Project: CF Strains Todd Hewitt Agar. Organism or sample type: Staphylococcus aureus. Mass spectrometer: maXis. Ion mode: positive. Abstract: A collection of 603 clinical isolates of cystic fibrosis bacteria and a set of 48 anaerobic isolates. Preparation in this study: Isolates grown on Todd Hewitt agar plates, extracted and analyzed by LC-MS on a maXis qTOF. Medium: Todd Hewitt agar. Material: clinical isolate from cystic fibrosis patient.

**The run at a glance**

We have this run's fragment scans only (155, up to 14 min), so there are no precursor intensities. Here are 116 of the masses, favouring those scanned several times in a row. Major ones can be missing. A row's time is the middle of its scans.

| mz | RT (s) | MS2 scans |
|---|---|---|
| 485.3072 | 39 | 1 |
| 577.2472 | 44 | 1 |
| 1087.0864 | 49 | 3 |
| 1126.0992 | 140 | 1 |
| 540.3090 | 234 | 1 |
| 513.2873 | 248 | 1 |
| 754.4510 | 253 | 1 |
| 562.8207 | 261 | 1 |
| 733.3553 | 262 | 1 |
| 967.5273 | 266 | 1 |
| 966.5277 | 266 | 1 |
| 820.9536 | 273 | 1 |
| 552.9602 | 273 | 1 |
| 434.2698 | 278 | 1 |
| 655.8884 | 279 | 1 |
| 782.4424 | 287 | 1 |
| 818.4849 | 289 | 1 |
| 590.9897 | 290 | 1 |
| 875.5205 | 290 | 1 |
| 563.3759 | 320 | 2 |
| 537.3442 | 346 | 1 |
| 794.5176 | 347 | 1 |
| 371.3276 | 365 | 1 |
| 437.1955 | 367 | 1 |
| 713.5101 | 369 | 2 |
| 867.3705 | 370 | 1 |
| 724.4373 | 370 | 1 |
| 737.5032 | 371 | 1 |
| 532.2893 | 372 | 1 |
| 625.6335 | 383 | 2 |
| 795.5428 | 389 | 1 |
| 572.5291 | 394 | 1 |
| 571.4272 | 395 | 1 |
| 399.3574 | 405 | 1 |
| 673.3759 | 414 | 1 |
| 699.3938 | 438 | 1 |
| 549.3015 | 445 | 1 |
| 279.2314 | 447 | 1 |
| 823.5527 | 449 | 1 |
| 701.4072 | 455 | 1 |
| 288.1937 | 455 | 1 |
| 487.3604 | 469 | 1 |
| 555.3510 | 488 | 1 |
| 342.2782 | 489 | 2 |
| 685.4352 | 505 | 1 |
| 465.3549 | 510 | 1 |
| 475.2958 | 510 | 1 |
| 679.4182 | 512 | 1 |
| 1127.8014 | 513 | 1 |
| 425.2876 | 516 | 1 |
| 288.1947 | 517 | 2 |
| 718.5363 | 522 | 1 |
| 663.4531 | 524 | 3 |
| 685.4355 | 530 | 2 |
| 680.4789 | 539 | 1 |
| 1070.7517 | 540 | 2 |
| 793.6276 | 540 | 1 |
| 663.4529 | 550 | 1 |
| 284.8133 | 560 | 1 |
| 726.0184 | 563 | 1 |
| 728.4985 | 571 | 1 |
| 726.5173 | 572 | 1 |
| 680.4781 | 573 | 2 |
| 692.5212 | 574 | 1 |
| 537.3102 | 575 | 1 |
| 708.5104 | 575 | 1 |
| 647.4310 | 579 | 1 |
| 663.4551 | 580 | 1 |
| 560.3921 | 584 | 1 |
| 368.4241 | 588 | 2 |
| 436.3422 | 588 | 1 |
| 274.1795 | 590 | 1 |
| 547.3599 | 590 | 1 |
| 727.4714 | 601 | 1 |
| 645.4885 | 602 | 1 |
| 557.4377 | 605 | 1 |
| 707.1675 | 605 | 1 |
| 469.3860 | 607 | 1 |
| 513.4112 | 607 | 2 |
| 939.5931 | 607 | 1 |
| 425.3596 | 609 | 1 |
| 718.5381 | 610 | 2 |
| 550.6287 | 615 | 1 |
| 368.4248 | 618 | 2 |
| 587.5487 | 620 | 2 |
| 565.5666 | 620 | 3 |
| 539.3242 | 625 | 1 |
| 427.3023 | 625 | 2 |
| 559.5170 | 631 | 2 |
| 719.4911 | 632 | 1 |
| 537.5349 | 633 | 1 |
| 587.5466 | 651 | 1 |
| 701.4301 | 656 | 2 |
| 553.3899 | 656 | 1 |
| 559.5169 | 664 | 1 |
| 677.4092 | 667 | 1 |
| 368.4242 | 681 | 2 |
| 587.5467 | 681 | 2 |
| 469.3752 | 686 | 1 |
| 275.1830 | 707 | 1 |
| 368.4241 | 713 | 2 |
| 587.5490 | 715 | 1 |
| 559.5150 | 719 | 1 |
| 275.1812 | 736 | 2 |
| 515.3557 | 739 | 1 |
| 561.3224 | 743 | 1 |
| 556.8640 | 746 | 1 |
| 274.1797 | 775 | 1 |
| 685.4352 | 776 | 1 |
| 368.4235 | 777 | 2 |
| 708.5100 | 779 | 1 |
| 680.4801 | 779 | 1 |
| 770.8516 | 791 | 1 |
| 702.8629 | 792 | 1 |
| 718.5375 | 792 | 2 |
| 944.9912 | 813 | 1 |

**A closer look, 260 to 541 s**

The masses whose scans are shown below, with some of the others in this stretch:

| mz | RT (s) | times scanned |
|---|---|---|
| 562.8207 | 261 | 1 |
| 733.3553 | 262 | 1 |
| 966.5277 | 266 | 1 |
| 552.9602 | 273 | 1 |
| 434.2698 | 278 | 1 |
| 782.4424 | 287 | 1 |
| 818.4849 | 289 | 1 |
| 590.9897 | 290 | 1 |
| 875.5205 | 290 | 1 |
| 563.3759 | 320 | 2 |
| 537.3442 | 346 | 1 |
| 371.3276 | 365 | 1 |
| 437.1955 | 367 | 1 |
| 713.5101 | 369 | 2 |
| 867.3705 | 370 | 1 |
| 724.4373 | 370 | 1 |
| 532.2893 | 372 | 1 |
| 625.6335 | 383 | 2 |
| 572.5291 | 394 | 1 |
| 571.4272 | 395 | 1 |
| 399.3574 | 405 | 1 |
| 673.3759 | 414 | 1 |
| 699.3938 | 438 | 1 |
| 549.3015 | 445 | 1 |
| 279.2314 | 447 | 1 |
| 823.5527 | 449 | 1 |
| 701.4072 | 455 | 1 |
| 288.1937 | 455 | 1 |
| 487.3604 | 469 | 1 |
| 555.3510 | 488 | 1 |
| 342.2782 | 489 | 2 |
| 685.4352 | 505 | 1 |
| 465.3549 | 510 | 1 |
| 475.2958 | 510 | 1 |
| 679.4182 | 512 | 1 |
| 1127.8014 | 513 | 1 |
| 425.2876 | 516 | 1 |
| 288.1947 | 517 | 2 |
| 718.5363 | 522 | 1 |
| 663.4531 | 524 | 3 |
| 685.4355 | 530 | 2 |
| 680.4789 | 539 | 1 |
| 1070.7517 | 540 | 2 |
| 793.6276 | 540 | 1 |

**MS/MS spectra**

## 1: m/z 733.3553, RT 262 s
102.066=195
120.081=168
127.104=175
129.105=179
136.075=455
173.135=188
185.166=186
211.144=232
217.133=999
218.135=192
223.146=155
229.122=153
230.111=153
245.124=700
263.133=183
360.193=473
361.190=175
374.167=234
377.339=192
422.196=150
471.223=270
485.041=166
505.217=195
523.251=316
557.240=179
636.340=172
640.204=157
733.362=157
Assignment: Small ions: 120.081 C8H10N+. Commonly read as 120.081 (phenylalanine immonium), though other structures fit. No formula scored well. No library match.

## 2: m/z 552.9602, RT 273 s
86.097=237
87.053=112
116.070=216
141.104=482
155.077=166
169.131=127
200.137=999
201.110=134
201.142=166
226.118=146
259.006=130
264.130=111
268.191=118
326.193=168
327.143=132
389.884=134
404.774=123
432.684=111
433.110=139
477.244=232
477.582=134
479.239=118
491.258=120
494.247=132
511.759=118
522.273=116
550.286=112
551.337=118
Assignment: Small ions: 116.070 C5H10NO2+, 86.097 C5H12N+. Commonly read as 86.097 (leucine or isoleucine immonium), though other structures fit. No formula scored well. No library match.

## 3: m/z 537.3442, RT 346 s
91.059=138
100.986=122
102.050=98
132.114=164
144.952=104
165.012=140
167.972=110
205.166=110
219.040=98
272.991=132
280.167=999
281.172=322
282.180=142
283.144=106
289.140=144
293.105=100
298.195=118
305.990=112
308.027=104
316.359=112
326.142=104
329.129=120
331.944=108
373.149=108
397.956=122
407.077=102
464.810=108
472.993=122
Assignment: Tentative composition C34H46N2NaO2+. This ion alone may not settle the call.

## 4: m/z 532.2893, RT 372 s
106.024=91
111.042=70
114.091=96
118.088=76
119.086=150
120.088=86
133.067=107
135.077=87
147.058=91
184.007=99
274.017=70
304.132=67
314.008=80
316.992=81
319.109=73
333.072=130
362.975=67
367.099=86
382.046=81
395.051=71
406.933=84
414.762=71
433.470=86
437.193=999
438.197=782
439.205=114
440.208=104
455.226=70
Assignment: Small ions: 119.086 C9H11+. No formula scored well. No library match.

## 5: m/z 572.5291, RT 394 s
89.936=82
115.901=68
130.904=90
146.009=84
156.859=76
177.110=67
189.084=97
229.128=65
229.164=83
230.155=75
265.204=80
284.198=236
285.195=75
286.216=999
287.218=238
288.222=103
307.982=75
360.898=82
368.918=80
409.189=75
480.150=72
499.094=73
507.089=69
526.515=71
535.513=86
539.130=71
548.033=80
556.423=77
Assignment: Tentative formulas, best first: C34H70NO5+, score 0.14. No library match.

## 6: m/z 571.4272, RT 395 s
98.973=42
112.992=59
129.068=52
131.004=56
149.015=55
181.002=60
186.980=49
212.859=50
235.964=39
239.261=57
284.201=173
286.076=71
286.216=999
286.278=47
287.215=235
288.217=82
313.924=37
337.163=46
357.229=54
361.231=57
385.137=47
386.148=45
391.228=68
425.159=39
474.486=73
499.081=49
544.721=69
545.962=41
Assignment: Tentative composition C38H55N2O2+.
Peak assignments:
- 129.068 = C10H9+
- 284.201 = C19H26NO+
- 286.216 = C19H28NO+
- 357.229 = C25H29N2+

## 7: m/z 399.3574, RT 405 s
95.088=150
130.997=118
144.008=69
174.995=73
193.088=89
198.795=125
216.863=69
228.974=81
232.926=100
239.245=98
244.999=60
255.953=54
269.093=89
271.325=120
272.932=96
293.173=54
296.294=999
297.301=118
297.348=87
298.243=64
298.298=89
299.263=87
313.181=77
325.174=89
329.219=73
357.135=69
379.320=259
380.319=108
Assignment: Ion C23H47N2O3+, likely [M+H]+ of C23H46N2O3; structure open. Likely class: Carboxylic acids and derivatives.
Possible structures for C23H46N2O3 [M+H]+ (probability):
- pendecamaine, CCCCCCCCCCCCCCCC(=O)NCCC[N+](C)(C)CC(=O)[O-], p=49%
- not listed, p=51%
Peak assignments:
- 296.294 = C19H38NO+

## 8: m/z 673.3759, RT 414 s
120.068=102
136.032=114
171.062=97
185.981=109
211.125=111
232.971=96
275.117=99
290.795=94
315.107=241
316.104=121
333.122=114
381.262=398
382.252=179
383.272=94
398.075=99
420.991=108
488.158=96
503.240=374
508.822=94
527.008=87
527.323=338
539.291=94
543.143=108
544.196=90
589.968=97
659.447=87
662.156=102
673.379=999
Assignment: Ion C32H58NaO13+, likely [M+Na]+ of C32H58O13; structure open.

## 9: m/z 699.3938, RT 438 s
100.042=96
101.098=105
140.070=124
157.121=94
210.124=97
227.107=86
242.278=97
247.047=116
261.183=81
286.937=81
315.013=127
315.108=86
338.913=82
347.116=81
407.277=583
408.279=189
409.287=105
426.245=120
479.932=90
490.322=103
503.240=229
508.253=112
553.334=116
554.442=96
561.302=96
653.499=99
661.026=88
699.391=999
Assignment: Ion formula C34H60NaO13+; adduct and structure open. A better scan would help confirm this.

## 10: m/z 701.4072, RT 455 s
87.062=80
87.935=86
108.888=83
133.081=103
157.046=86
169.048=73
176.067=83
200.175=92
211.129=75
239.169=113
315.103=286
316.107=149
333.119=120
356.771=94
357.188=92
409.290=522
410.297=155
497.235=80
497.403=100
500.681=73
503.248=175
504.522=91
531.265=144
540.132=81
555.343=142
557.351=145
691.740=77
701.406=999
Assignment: Tentative composition C34H62NaO13+.
Possible structures for C34H62O13 [M+Na]+ (probability):
- CCCCCCCCCC(CC(=O)O)OC(=O)CC(CCCCCCC)OC1OC(C)C(O)C(O)C1OC1OC(C)C(O)C(O)C1O, p=4%
- CCCCCCCC(C)(CC(=O)O)OC(=O)CC(C)(CCCCCCC)OC1OC(C)C(O)C(O)C1OC1OC(C)C(O)C(O)C1O, p=4%
- CCCCCCCCCC(CC(=O)O)OC(=O)CC(CCCCCCC)OC1OC(C)C(O)C(OC2OC(C)C(O)C(O)C2O)C1O, p=4%
- CCCCCCCCC(CC(=O)O)OC(=O)CC(CCCCCCCC)OC1OC(C)C(O)C(O)C1OC1OC(C)C(O)C(O)C1O, p=3%
- not listed, p=85%
Peak assignments:
- 157.046 = C5H10NaO4+
- 211.129 = C10H20NaO3+
- 333.119 = C14H21O9+
- 497.235 = C23H38NaO10+
- 557.351 = C26H53O12+
- 701.406 = C34H62NaO13+ (precursor)

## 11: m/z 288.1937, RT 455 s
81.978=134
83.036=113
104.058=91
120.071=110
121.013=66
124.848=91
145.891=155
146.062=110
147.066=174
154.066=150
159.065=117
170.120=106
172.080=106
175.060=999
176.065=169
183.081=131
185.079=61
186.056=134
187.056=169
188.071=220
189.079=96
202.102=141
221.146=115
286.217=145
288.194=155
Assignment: Tentative composition C18H26NO2+. A better scan would help confirm this. Much of the strong signal is not assigned to this ion.

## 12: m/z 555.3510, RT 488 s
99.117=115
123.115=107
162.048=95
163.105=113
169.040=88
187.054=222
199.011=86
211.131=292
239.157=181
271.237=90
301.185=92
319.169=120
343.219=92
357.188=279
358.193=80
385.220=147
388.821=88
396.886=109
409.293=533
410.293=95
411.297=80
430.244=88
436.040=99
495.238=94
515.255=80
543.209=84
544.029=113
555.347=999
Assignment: Tentative composition C28H52NaO9+.

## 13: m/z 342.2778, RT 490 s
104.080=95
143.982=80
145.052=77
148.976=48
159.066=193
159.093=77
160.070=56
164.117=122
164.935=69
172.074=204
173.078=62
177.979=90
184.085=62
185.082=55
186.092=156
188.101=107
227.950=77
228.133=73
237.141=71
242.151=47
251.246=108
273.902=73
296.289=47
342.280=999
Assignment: Small ions: 104.080 C3H10N3O+. Tentative formulas, best first: C23H36NO+, score 0.21. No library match.

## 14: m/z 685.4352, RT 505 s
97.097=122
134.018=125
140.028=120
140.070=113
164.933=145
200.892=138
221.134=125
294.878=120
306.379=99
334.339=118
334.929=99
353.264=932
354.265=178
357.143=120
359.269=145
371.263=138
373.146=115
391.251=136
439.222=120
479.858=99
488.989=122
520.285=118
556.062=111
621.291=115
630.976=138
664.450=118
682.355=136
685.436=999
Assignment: Ion formula C42H63NaO4P+; adduct and structure open. This ion alone may not settle the call.

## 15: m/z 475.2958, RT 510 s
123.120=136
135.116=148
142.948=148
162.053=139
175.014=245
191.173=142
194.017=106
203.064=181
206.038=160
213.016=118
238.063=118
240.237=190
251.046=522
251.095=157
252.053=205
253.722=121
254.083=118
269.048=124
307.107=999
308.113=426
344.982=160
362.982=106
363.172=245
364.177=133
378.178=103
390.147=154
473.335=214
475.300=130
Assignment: Tentative composition C28H44O4P+. A better scan would help confirm this.

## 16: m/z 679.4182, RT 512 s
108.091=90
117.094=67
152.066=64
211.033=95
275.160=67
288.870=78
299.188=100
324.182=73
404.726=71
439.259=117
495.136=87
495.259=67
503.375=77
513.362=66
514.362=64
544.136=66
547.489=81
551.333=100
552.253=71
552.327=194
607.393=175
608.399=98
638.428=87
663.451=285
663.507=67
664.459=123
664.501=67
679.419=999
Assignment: Tentative composition C39H60NaO8+. This ion alone may not settle the call.

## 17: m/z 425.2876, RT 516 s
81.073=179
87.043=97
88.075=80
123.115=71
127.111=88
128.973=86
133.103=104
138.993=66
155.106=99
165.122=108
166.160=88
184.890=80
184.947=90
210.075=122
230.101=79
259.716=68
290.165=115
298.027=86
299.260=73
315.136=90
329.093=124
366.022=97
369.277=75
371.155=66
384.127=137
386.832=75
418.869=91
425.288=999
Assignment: Tentative composition C22H42NaO6+. A better scan would help confirm this.

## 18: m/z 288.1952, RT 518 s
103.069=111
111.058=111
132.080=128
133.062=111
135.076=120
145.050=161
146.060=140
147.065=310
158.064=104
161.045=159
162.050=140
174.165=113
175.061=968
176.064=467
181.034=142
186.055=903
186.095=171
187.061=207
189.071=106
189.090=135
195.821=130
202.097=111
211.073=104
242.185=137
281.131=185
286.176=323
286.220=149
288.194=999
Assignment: Tentative composition C18H26NO2+. Much of the strong signal is not assigned to this ion.

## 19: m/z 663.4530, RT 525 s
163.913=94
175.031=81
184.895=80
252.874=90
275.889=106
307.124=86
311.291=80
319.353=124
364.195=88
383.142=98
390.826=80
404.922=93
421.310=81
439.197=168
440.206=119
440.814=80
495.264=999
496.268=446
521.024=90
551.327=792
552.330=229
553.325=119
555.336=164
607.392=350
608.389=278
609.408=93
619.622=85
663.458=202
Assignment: [M+H]+ of C42H63O4P; best candidate, uncertain: Tris(2,4-di-tert-butylphenyl)phosphate, CC(C)(C)c1ccc(OP(=O)(Oc2ccc(C(C)(C)C)cc2C(C)(C)C)Oc2ccc(C(C)(C)C)cc2C(C)(C)C)c(C(C)(C)C)c1.
Possible structures for C42H63O4P [M+H]+ (probability):
- Tris(2,4-di-tert-butylphenyl)phosphate, CC(C)(C)c1ccc(OP(=O)(Oc2ccc(C(C)(C)C)cc2C(C)(C)C)Oc2ccc(C(C)(C)C)cc2C(C)(C)C)c(C(C)(C)C)c1, p=52%
- tris(2,6-ditert-butylphenyl) phosphate, CC(C)(C)c1cccc(C(C)(C)C)c1OP(=O)(Oc1c(C(C)(C)C)cccc1C(C)(C)C)Oc1c(C(C)(C)C)cccc1C(C)(C)C, p=6%
- tris(2,5-ditert-butylphenyl) phosphate, CC(C)(C)c1ccc(C(C)(C)C)c(OP(=O)(Oc2cc(C(C)(C)C)ccc2C(C)(C)C)Oc2cc(C(C)(C)C)ccc2C(C)(C)C)c1, p=4%
- tris(2,3-ditert-butylphenyl) phosphate, CC(C)(C)c1cccc(OP(=O)(Oc2cccc(C(C)(C)C)c2C(C)(C)C)Oc2cccc(C(C)(C)C)c2C(C)(C)C)c1C(C)(C)C, p=3%
- not listed, p=35%
Peak assignments:
- 383.142 = C22H24O4P+
- 495.264 = C30H40O4P+
- 551.327 = C34H48O4P+
- 607.392 = C38H56O4P+ loss of C4H8
- 609.408 = C38H58O4P+ loss of C4H6
- 663.458 = C42H64O4P+ (precursor)

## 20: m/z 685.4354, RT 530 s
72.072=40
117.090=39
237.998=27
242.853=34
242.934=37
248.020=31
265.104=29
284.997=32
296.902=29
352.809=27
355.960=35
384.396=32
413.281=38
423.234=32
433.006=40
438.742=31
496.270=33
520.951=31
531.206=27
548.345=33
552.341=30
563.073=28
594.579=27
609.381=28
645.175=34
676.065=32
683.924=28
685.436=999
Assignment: Ion formula C42H63NaO4P+; adduct and structure open. This ion alone may not settle the call.

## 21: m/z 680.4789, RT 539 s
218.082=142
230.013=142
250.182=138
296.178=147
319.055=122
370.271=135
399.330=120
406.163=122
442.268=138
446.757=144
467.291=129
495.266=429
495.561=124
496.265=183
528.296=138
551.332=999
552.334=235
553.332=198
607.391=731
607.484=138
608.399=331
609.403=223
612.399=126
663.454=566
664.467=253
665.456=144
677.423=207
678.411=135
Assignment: Tentative composition C42H67NO4P+. A better scan would help confirm this.

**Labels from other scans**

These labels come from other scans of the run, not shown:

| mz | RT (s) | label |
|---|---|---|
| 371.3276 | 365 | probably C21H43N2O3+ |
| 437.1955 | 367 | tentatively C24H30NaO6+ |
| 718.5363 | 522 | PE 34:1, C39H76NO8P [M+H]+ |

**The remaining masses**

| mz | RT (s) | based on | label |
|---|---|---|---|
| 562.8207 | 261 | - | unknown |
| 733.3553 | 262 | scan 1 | unknown |
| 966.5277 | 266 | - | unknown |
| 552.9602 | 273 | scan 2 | unknown |
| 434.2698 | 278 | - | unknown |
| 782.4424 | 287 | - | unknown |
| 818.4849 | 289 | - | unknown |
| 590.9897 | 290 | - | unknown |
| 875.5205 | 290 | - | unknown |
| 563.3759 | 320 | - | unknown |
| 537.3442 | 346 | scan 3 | tentatively C34H46N2NaO2+ |
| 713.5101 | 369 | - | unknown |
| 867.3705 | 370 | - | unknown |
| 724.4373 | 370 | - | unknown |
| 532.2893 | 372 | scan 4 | unknown |
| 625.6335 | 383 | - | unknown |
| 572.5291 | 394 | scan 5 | unknown |
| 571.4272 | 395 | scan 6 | tentatively C38H55N2O2+ |
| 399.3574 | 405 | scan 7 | probably C23H46N2O3 [M+H]+ |
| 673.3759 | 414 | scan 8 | probably C32H58O13 [M+Na]+ |
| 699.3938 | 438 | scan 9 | probably C34H60NaO13+ |
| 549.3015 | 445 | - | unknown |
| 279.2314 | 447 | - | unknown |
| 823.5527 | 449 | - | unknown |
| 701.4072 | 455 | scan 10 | tentatively C34H62NaO13+ |
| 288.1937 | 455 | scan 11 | tentatively C18H26NO2+ (the spectrum may be mixed) |
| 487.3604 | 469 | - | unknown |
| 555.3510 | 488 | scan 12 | tentatively C28H52NaO9+ |
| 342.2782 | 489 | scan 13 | unknown |
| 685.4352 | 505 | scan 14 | probably C42H63NaO4P+ |
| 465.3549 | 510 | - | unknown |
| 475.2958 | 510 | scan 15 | tentatively C28H44O4P+ |
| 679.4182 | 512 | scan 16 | tentatively C39H60NaO8+ |
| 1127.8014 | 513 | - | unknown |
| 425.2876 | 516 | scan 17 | tentatively C22H42NaO6+ |
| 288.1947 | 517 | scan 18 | tentatively C18H26NO2+ (the spectrum may be mixed) |
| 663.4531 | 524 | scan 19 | tentatively Tris(2,4-di-tert-butylphenyl)phosphate, C42H63O4P [M+H]+, usually a lab contaminant |
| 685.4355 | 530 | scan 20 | probably C42H63NaO4P+ |
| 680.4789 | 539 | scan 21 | tentatively C42H67NO4P+ |
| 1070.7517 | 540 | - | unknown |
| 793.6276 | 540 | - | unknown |